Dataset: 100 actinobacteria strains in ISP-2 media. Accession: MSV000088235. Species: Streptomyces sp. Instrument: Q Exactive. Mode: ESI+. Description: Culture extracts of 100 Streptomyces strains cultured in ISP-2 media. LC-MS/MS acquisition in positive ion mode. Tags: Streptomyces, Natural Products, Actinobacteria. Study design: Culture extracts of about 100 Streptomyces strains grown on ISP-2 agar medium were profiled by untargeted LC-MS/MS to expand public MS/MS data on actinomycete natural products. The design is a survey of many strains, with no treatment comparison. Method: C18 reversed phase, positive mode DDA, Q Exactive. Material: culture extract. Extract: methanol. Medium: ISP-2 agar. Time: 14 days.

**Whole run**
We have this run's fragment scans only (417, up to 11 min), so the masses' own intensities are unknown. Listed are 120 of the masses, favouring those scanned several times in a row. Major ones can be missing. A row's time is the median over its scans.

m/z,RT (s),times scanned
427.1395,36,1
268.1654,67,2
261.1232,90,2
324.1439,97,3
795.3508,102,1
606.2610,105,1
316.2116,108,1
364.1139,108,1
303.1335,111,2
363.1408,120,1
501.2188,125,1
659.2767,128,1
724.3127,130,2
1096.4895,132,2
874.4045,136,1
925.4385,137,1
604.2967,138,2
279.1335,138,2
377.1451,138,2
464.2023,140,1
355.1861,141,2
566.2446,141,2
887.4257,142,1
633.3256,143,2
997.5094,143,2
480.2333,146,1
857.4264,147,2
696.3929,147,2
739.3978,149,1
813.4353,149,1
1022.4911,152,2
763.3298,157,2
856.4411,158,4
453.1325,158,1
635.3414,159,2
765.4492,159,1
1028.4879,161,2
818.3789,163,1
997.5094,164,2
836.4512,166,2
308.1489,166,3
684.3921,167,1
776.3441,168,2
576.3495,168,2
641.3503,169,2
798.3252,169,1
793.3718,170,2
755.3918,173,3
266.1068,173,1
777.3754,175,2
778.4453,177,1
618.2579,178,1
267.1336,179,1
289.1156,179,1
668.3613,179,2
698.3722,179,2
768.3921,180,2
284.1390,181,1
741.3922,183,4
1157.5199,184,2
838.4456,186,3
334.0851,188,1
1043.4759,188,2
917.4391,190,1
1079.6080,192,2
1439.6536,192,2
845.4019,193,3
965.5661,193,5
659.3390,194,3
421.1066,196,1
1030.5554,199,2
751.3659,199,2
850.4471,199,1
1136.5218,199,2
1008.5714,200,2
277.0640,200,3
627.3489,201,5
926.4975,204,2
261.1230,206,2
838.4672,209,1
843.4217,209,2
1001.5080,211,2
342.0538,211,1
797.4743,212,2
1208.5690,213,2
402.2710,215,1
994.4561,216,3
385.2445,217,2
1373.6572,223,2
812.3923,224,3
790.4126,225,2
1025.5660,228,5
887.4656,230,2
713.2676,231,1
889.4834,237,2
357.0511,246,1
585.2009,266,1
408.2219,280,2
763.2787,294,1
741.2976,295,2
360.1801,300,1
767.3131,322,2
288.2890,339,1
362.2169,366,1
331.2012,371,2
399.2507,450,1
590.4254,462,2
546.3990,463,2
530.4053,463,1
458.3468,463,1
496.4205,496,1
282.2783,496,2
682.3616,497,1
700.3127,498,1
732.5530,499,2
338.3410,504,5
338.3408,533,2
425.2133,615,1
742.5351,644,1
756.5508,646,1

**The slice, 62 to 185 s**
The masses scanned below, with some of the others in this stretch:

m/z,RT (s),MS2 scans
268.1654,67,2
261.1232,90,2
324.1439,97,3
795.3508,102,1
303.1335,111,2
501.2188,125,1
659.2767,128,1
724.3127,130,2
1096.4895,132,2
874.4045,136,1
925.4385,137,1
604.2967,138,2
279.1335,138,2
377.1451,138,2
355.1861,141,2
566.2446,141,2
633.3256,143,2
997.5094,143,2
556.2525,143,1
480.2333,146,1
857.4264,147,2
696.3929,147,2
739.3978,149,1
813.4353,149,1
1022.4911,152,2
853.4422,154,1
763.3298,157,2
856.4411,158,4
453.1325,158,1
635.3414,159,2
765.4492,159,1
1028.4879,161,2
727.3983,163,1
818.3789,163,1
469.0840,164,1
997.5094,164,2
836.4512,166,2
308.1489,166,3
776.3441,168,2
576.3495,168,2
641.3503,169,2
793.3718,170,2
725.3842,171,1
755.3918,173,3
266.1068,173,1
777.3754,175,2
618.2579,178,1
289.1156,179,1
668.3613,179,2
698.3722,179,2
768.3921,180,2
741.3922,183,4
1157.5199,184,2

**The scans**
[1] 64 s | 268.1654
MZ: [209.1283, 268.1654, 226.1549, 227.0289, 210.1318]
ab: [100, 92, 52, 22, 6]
Likely formula C13H21N3O3 ([M+H]+, ion C13H22N3O3+). Confidence 0.93. Class: Carboxylic acids and derivatives.
Possible structures for C13H21N3O3 [M+H]+ (probability): CC(=O)NCCCCC1NC(=O)C2CCCN2C1=O (in silico) (0.21); other (0.79)
Fragment ions: m/z 209.1283 C11H17N2O2+ (C2H5NO lost); m/z 226.1549 C11H20N3O2+ (C2H2O lost); m/z 268.1654 C13H22N3O3+ (precursor)

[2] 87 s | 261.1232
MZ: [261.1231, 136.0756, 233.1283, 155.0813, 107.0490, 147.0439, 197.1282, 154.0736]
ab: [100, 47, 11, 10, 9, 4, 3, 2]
C14H16N2O3, [M+H]+: cyclo(tyrosyl-prolyl) or an isomer (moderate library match). O=C1C(Cc2ccc(O)cc2)N=C(O)C2CCCN12. (Organic acids and derivatives / Carboxylic acids and derivatives).
Fragment ions: m/z 107.0490 C7H7O+; m/z 136.0756 C8H10NO+; m/z 147.0439 C9H7O2+; m/z 155.0813 C7H11N2O2+; m/z 233.1283 C13H17N2O2+ (CO lost); m/z 261.1231 C14H17N2O3+ (precursor)

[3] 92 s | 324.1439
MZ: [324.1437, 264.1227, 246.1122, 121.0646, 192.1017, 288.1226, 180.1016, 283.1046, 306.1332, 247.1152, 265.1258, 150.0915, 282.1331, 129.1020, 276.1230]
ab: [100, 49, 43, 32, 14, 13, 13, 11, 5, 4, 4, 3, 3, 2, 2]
Composition C16H22NO6+; not identified further. Confidence 0.94.
Fragment ions: m/z 121.0646 C8H9O+; m/z 150.0915 C9H12NO+; m/z 180.1016 C10H14NO2+; m/z 192.1017 C11H14NO2+; m/z 246.1122 C14H16NO3+ (C2H6O3 lost); m/z 264.1227 C14H18NO4+ (C2H4O2 lost); m/z 276.1230 C15H18NO4+ (CH4O2 lost); m/z 282.1331 C14H20NO5+ (C2H2O lost); m/z 283.1046 C13H17NO6+•; m/z 288.1226 C16H18NO4+ (2 H2O lost); m/z 306.1332 C16H20NO5+ (H2O lost); m/z 324.1437 C16H22NO6+ (precursor)

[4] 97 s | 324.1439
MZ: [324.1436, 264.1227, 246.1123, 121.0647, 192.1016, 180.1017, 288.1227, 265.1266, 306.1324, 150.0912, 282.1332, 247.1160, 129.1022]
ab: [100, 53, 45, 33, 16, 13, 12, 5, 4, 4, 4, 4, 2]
Composition C16H22NO6+; not identified further. Confidence 0.94.
Fragment ions: m/z 121.0647 C8H9O+; m/z 150.0912 C9H12NO+; m/z 180.1017 C10H14NO2+; m/z 192.1016 C11H14NO2+; m/z 246.1123 C14H16NO3+ (C2H6O3 lost); m/z 264.1227 C14H18NO4+ (C2H4O2 lost); m/z 282.1332 C14H20NO5+ (C2H2O lost); m/z 288.1227 C16H18NO4+ (2 H2O lost); m/z 306.1324 C16H20NO5+ (H2O lost); m/z 324.1436 C16H22NO6+ (precursor)

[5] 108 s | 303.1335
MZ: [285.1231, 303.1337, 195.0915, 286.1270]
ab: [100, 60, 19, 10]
Composition C16H19N2O4+; not identified further. Confidence 0.99.
Fragment ions: m/z 195.0915 C13H11N2+; m/z 285.1231 C16H17N2O3+ (H2O lost); m/z 303.1337 C16H19N2O4+ (precursor)

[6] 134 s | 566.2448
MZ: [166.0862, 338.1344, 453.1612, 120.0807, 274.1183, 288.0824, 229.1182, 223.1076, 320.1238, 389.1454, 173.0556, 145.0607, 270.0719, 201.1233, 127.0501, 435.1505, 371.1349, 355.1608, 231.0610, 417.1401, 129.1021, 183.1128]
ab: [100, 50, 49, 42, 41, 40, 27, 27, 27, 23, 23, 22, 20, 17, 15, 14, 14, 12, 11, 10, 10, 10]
Likely formula C25H35N5O10 ([M+H]+, ion C25H36N5O10+). Confidence 0.99. Class: Polypeptides.
Fragment ions: m/z 120.0807 C8H10N+; m/z 127.0501 C5H7N2O2+; m/z 129.1021 C6H13N2O+; m/z 145.0607 C5H9N2O3+; m/z 166.0862 C9H12NO2+; m/z 173.0556 C6H9N2O4+; m/z 183.1128 C9H15N2O2+; m/z 201.1233 C9H17N2O3+; m/z 223.1076 C11H15N2O3+; m/z 229.1182 C10H17N2O4+; m/z 231.0610 C8H11N2O6+; m/z 270.0719 C10H12N3O6+; m/z 274.1183 C14H16N3O3+; m/z 288.0824 C10H14N3O7+; m/z 320.1238 C15H18N3O5+; m/z 338.1344 C15H20N3O6+; m/z 417.1401 C19H21N4O7+; m/z 435.1505 C19H23N4O8+; m/z 453.1612 C19H25N4O9+

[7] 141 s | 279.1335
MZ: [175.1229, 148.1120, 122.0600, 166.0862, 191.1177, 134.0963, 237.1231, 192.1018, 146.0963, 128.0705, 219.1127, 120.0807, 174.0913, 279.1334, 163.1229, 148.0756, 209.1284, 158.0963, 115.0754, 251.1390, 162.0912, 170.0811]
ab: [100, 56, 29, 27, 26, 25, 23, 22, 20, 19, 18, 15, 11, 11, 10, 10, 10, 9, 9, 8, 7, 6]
Likely formula C14H18N2O4 ([M+H]+, ion C14H19N2O4+). Confidence 0.82.
Fragment ions: m/z 115.0754 C6H11O2+; m/z 120.0807 C8H10N+; m/z 122.0600 C7H8NO+; m/z 128.0705 C6H10NO2+; m/z 134.0963 C9H12N+; m/z 146.0963 C10H12N+; m/z 148.0756 C9H10NO+; m/z 148.1120 C10H14N+; m/z 158.0963 C11H12N+; m/z 162.0912 C10H12NO+; m/z 163.1229 C10H15N2+; m/z 166.0862 C9H12NO2+; m/z 170.0811 C8H12NO3+; m/z 174.0913 C11H12NO+; m/z 175.1229 C11H15N2+; m/z 191.1177 C11H15N2O+ (C3H4O3 lost); m/z 192.1018 C11H14NO2+ (C3H5NO2 lost); m/z 209.1284 C11H17N2O2+ (C3H2O2 lost); m/z 219.1127 C12H15N2O2+ (C2H4O2 lost); m/z 237.1231 C12H17N2O3+ (C2H2O lost); m/z 251.1390 C13H19N2O3+ (CO lost); m/z 279.1334 C14H19N2O4+ (precursor)

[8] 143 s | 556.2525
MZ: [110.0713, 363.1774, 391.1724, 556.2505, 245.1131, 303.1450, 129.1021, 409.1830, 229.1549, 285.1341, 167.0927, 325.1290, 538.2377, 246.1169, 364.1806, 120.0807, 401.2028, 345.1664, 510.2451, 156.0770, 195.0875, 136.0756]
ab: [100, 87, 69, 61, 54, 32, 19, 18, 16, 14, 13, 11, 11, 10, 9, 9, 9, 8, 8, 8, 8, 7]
Tentative composition C26H34N7O7+. Confidence 0.90.
Fragment ions: m/z 110.0713 C5H8N3+; m/z 120.0807 C8H10N+; m/z 129.1021 C6H13N2O+; m/z 136.0756 C8H10NO+; m/z 156.0770 C6H10N3O2+; m/z 167.0927 C7H11N4O+; m/z 195.0875 C8H11N4O2+; m/z 229.1549 C11H21N2O3+; m/z 245.1131 C10H17N2O5+; m/z 363.1774 C16H23N6O4+; m/z 391.1724 C17H23N6O5+; m/z 401.2028 C17H29N4O7+; m/z 409.1830 C17H25N6O6+; m/z 510.2451 C25H32N7O5+ (CH2O2 lost); m/z 556.2505 C26H34N7O7+ (precursor)

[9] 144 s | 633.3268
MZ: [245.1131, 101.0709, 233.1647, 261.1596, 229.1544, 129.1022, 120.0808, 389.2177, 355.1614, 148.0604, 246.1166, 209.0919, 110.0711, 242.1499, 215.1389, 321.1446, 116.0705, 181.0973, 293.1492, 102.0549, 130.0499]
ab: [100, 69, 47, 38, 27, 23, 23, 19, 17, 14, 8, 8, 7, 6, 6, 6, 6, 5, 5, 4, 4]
Likely formula C30H44N6O9 ([M+H]+, ion C30H45N6O9+). Confidence 0.95. Class: Polypeptides.
Possible structures for C30H44N6O9 [M+H]+ (probability): CC(C)CC(NC(=O)C(N)Cc1ccccc1)C(=O)NC(CCC(N)=O)C(=O)N1CCCC1C(=O)NC(CCC(=O)O)C(=O)O (in silico) (0.10); CCC(C)C(NC(=O)C(N)Cc1ccccc1)C(=O)NC(CCC(N)=O)C(=O)N1CCCC1C(=O)NC(CCC(=O)O)C(=O)O (in silico) (0.03); other (0.87)
Fragment ions: m/z 101.0709 C4H9N2O+; m/z 102.0549 C4H8NO2+; m/z 110.0711 C5H8N3+; m/z 116.0705 C5H10NO2+; m/z 120.0808 C8H10N+; m/z 129.1022 C6H13N2O+; m/z 130.0499 C5H8NO3+; m/z 148.0604 C5H10NO4+; m/z 181.0973 C9H13N2O2+; m/z 209.0919 C10H13N2O3+; m/z 215.1389 C10H19N2O3+; m/z 229.1544 C11H21N2O3+; m/z 233.1647 C14H21N2O+; m/z 242.1499 C11H20N3O3+; m/z 245.1131 C10H17N2O5+; m/z 261.1596 C15H21N2O2+; m/z 293.1492 C15H21N2O4+; m/z 355.1614 C15H23N4O6+

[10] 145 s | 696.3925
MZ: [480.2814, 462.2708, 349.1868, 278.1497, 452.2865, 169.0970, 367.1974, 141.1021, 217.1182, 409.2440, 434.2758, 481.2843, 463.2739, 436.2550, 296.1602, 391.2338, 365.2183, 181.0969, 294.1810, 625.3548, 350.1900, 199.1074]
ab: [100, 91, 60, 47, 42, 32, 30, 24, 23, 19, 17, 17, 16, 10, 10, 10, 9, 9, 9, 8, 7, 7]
Tentative composition C32H54N7O10+. This ion alone may not settle the call. Confidence 0.61.
Fragment ions: m/z 141.1021 C7H13N2O+; m/z 169.0970 C8H13N2O2+; m/z 181.0969 C9H13N2O2+; m/z 199.1074 C9H15N2O3+; m/z 217.1182 C9H17N2O4+; m/z 278.1497 C14H20N3O3+; m/z 294.1810 C15H24N3O3+; m/z 625.3548 C29H49N6O9+ (C3H5NO lost)

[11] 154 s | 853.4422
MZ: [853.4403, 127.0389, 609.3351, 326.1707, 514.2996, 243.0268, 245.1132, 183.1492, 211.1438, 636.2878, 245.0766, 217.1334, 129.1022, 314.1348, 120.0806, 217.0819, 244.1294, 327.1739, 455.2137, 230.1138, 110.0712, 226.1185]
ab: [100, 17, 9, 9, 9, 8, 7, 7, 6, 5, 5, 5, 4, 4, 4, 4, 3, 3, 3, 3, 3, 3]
Small ions: 120.0806 C8H10N+, 110.0712 C5H8N3+. Possible markers: 120.0806 (phenylalanine immonium), 110.0712 (histidine immonium).

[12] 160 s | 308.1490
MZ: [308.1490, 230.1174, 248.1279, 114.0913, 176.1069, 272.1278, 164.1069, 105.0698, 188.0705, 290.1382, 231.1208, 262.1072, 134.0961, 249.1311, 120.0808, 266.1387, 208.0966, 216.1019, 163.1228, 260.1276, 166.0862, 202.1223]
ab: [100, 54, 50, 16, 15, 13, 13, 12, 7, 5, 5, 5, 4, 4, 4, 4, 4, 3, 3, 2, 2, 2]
Composition C16H22NO5+; not identified further. Confidence 0.99.
Fragment ions: m/z 105.0698 C8H9+; m/z 114.0913 C6H12NO+; m/z 120.0808 C8H10N+; m/z 134.0961 C9H12N+; m/z 164.1069 C10H14NO+; m/z 166.0862 C9H12NO2+; m/z 176.1069 C11H14NO+; m/z 188.0705 C11H10NO2+; m/z 202.1223 C13H16NO+; m/z 208.0966 C11H14NO3+; m/z 216.1019 C13H14NO2+ (C3H8O3 lost); m/z 230.1174 C14H16NO2+ (C2H6O3 lost); m/z 248.1279 C14H18NO3+ (C2H4O2 lost); m/z 260.1276 C15H18NO3+ (CH4O2 lost); m/z 262.1072 C14H16NO4+ (C2H6O lost); m/z 266.1387 C14H20NO4+ (C2H2O lost); m/z 272.1278 C16H18NO3+ (2 H2O lost); m/z 290.1382 C16H20NO4+ (H2O lost); m/z 308.1490 C16H22NO5+ (precursor)

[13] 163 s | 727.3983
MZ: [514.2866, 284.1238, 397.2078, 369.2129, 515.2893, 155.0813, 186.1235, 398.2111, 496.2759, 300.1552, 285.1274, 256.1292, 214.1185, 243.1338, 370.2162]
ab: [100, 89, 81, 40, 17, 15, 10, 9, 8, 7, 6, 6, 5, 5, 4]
Likely formula C32H54N8O11 ([M+H]+, ion C32H55N8O11+). Confidence 0.93. Class: Carboxylic acids and derivatives.
Possible structures for C32H54N8O11 [M+H]+ (probability): CCC(C)C(NC(=O)C(CCC(=O)O)NC(=O)CNC(=O)C1CCCN1C(=O)C(NC(=O)C(N)CC(N)=O)C(C)C)C(=O)NC(C(=O)O)C(C)C (in silico) (0.08); CC(C)CC(NC(=O)C(CCC(=O)O)NC(=O)CNC(=O)C1CCCN1C(=O)C(NC(=O)C(N)CC(N)=O)C(C)C)C(=O)NC(C(=O)O)C(C)C (in silico) (0.03); other (0.89)
Fragment ions: m/z 155.0813 C7H11N2O2+; m/z 186.1235 C8H16N3O2+; m/z 214.1185 C9H16N3O3+; m/z 243.1338 C11H19N2O4+; m/z 284.1238 C12H18N3O5+; m/z 514.2866 C23H40N5O8+

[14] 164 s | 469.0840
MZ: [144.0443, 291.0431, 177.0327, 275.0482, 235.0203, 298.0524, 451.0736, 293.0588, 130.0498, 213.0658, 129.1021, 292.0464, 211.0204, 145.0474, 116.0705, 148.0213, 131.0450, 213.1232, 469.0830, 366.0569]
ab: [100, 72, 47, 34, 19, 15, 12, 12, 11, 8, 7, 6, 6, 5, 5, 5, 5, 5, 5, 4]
Tentative formulas, best first: C20H18N2NaO10+, score 0.09. Neutral losses: H2O to 451.0736. Small ions: 130.0498 C5H8NO3+, 116.0705 C5H10NO2+.

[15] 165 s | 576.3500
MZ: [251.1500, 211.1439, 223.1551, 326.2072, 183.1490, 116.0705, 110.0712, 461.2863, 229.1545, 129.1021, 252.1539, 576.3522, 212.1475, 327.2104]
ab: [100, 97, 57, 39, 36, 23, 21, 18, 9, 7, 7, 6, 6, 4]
Likely formula C28H45N7O6 ([M+H]+, ion C28H46N7O6+). Confidence 0.99.
Possible structures for C28H45N7O6 [M+H]+ (probability): CC(C)CC(NC(=O)C1CCCN1C(=O)C(CC(C)C)NC(=O)C(N)Cc1cnc[nH]1)C(=O)N1CCCC1C(=O)O (0.13); CCC(C)C(NC(=O)C1CCCN1C(=O)C(NC(=O)C(N)Cc1cnc[nH]1)C(C)CC)C(=O)N1CCCC1C(=O)O (in silico) (0.04); CCC(C)C(NC(=O)C(N)Cc1cnc[nH]1)C(=O)N1CCCC1C(=O)NC(CC(C)C)C(=O)N1CCCC1C(=O)O (in silico) (0.03); other (0.80)
Fragment ions: m/z 110.0712 C5H8N3+; m/z 116.0705 C5H10NO2+; m/z 129.1021 C6H13N2O+; m/z 183.1490 C10H19N2O+; m/z 211.1439 C11H19N2O2+; m/z 229.1545 C11H21N2O3+; m/z 461.2863 C23H37N6O4+; m/z 576.3522 C28H46N7O6+ (precursor)

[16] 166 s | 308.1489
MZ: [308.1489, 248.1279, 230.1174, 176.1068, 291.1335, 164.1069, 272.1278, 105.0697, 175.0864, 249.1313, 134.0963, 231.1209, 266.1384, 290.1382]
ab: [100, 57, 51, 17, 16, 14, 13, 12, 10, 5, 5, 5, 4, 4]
Composition C16H22NO5+; not identified further. Confidence 0.99.
Fragment ions: m/z 105.0697 C8H9+; m/z 134.0963 C9H12N+; m/z 164.1069 C10H14NO+; m/z 176.1068 C11H14NO+; m/z 230.1174 C14H16NO2+ (C2H6O3 lost); m/z 248.1279 C14H18NO3+ (C2H4O2 lost); m/z 266.1384 C14H20NO4+ (C2H2O lost); m/z 272.1278 C16H18NO3+ (2 H2O lost); m/z 290.1382 C16H20NO4+ (H2O lost); m/z 308.1489 C16H22NO5+ (precursor)

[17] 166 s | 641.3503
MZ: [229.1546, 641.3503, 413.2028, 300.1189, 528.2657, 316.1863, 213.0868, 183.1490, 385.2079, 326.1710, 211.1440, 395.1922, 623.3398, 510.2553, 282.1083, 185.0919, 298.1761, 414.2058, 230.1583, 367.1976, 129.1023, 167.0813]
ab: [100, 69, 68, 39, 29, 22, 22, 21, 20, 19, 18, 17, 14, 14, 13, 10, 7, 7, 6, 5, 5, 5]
Likely formula C29H48N6O10 ([M+H]+, ion C29H49N6O10+). Confidence 0.94.
Fragment ions: m/z 129.1023 C6H13N2O+; m/z 167.0813 C8H11N2O2+; m/z 183.1490 C10H19N2O+; m/z 185.0919 C8H13N2O3+; m/z 211.1440 C11H19N2O2+; m/z 213.0868 C9H13N2O4+; m/z 229.1546 C11H21N2O3+; m/z 282.1083 C12H16N3O5+; m/z 298.1761 C14H24N3O4+; m/z 300.1189 C12H18N3O6+; m/z 316.1863 C14H26N3O5+; m/z 326.1710 C15H24N3O5+; m/z 413.2028 C18H29N4O7+; m/z 510.2553 C23H36N5O8+; m/z 528.2657 C23H38N5O9+; m/z 623.3398 C29H47N6O9+ (H2O lost); m/z 641.3503 C29H49N6O10+ (precursor)

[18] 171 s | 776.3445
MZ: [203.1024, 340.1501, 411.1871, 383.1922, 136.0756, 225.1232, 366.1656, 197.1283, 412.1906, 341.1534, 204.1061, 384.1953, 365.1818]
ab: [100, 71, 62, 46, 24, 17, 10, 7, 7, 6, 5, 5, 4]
Likely formula C35H49N7O13 ([M+H]+, ion C35H50N7O13+). Confidence 0.96. Class: Polypeptides.
Possible structures for C35H49N7O13 [M+H]+ (probability): CC(C)CC(NC(=O)C1CCC(=O)N1)C(=O)NC(CC(=O)O)C(=O)NC(C)C(=O)NC(Cc1ccc(O)cc1)C(=O)N1CCCC1C(=O)NC(CO)C(=O)O (in silico) (0.10); other (0.90)
Fragment ions: m/z 136.0756 C8H10NO+; m/z 197.1283 C10H17N2O2+; m/z 203.1024 C8H15N2O4+; m/z 225.1232 C11H17N2O3+

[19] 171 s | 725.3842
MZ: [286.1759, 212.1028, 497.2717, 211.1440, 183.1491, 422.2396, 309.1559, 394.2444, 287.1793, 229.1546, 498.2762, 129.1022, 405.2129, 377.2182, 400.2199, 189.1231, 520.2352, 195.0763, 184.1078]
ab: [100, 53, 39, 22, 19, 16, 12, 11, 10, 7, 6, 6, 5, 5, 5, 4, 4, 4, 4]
Likely formula C32H52N8O11 ([M+H]+, ion C32H53N8O11+). Confidence 0.94. Class: Polypeptides.
Fragment ions: m/z 129.1022 C6H13N2O+; m/z 183.1491 C10H19N2O+; m/z 184.1078 C8H14N3O2+; m/z 189.1231 C8H17N2O3+; m/z 195.0763 C9H11N2O3+; m/z 211.1440 C11H19N2O2+; m/z 212.1028 C9H14N3O3+; m/z 229.1546 C11H21N2O3+

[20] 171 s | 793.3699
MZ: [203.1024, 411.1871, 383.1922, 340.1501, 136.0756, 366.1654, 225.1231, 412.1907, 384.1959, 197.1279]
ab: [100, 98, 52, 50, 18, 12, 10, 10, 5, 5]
Comes out with scan 18, and together they fit one molecule, C35H49N7O13, as [M+H]+ there and [M+NH4]+ here. From this scan alone: Composition C33H54N8NaO13+; not identified further. This ion alone may not settle the call. Confidence 0.90.
Fragment ions: m/z 136.0756 C8H10NO+; m/z 197.1279 C10H17N2O2+; m/z 225.1231 C11H17N2O3+

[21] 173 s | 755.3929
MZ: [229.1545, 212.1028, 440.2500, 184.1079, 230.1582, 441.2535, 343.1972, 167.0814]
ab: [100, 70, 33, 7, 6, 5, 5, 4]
Likely formula C33H54N8O12 ([M+H]+, ion C33H55N8O12+). Confidence 0.94.
Fragment ions: m/z 167.0814 C8H11N2O2+; m/z 184.1079 C8H14N3O2+; m/z 212.1028 C9H14N3O3+; m/z 229.1545 C11H21N2O3+

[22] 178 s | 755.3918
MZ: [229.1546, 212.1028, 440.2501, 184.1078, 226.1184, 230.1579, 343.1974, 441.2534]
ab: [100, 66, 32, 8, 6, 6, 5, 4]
Likely formula C33H54N8O12 ([M+H]+, ion C33H55N8O12+). Confidence 0.93.
Fragment ions: m/z 184.1078 C8H14N3O2+; m/z 212.1028 C9H14N3O3+; m/z 226.1184 C10H16N3O3+; m/z 229.1546 C11H21N2O3+

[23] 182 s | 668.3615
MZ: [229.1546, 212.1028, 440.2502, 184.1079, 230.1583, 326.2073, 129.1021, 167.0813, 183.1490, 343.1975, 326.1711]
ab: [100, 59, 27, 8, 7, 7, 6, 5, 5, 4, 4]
Likely formula C30H49N7O10 ([M+H]+, ion C30H50N7O10+). Confidence 0.97. Class: Peptidomimetics.
Fragment ions: m/z 129.1021 C6H13N2O+; m/z 167.0813 C8H11N2O2+; m/z 183.1490 C10H19N2O+; m/z 184.1079 C8H14N3O2+; m/z 212.1028 C9H14N3O3+; m/z 229.1546 C11H21N2O3+

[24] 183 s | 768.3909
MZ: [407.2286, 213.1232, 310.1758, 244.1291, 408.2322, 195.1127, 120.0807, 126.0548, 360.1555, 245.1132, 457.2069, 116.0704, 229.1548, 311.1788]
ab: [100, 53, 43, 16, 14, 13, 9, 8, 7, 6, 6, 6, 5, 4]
Likely formula C38H53N7O10 ([M+H]+, ion C38H54N7O10+). Confidence 0.74.
Fragment ions: m/z 116.0704 C5H10NO2+; m/z 120.0807 C8H10N+; m/z 126.0548 C6H8NO2+; m/z 195.1127 C10H15N2O2+; m/z 213.1232 C10H17N2O3+; m/z 229.1548 C11H21N2O3+; m/z 244.1291 C10H18N3O4+; m/z 245.1132 C10H17N2O5+

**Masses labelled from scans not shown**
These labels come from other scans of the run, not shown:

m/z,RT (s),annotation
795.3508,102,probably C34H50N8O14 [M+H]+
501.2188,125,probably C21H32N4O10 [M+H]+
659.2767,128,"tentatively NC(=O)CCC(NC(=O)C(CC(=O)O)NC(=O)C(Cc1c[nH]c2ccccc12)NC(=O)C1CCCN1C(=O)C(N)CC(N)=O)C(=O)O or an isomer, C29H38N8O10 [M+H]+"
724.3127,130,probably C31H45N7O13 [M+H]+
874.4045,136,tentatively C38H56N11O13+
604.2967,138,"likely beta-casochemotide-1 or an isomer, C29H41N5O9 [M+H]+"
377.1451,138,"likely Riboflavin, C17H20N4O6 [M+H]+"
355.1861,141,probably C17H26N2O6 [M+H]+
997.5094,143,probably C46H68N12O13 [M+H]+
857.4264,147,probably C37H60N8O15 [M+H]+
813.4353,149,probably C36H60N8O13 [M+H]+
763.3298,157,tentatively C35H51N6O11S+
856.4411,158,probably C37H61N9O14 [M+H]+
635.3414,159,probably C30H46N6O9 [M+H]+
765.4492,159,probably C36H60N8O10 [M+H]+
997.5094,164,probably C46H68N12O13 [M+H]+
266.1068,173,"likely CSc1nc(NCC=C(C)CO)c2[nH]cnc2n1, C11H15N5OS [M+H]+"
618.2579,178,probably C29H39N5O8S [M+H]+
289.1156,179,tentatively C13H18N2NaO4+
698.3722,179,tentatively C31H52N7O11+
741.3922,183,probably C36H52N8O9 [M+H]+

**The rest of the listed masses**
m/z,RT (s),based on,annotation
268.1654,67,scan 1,probably C13H21N3O3 [M+H]+
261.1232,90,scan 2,"tentatively cyclo(tyrosyl-prolyl) or an isomer, C14H16N2O3 [M+H]+"
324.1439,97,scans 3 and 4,C16H22NO6+
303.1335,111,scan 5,C16H19N2O4+
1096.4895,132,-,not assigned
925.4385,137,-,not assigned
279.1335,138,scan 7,probably C14H18N2O4 [M+H]+
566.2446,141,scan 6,probably C25H35N5O10 [M+H]+
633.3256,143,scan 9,probably C30H44N6O9 [M+H]+
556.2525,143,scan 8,tentatively C26H34N7O7+
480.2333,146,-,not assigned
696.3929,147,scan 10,tentatively C32H54N7O10+
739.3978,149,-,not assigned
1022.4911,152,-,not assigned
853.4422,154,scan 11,not assigned
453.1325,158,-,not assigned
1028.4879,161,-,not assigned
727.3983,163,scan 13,probably C32H54N8O11 [M+H]+
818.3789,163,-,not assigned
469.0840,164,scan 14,not assigned
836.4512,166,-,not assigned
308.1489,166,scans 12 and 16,C16H22NO5+
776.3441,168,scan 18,probably C35H49N7O13 [M+H]+
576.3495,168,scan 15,probably C28H45N7O6 [M+H]+
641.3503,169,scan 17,probably C29H48N6O10 [M+H]+
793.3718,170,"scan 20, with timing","probably C33H54N8NaO13+, though it may just be [M+NH4]+ of the molecule that gives 776.3441 (C35H49N7O13)"
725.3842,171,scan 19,probably C32H52N8O11 [M+H]+
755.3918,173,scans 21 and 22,probably C33H54N8O12 [M+H]+
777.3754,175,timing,probably [M+Na]+ of the molecule that gives 755.3918 (C33H54N8O12)
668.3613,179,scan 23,probably C30H49N7O10 [M+H]+
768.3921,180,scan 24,probably C38H53N7O10 [M+H]+
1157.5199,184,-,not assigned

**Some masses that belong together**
- At 173 s, 2 masses probably come from one molecule, C33H54N8O12: 755.3918 [M+H]+ and 777.3754 [M+Na]+.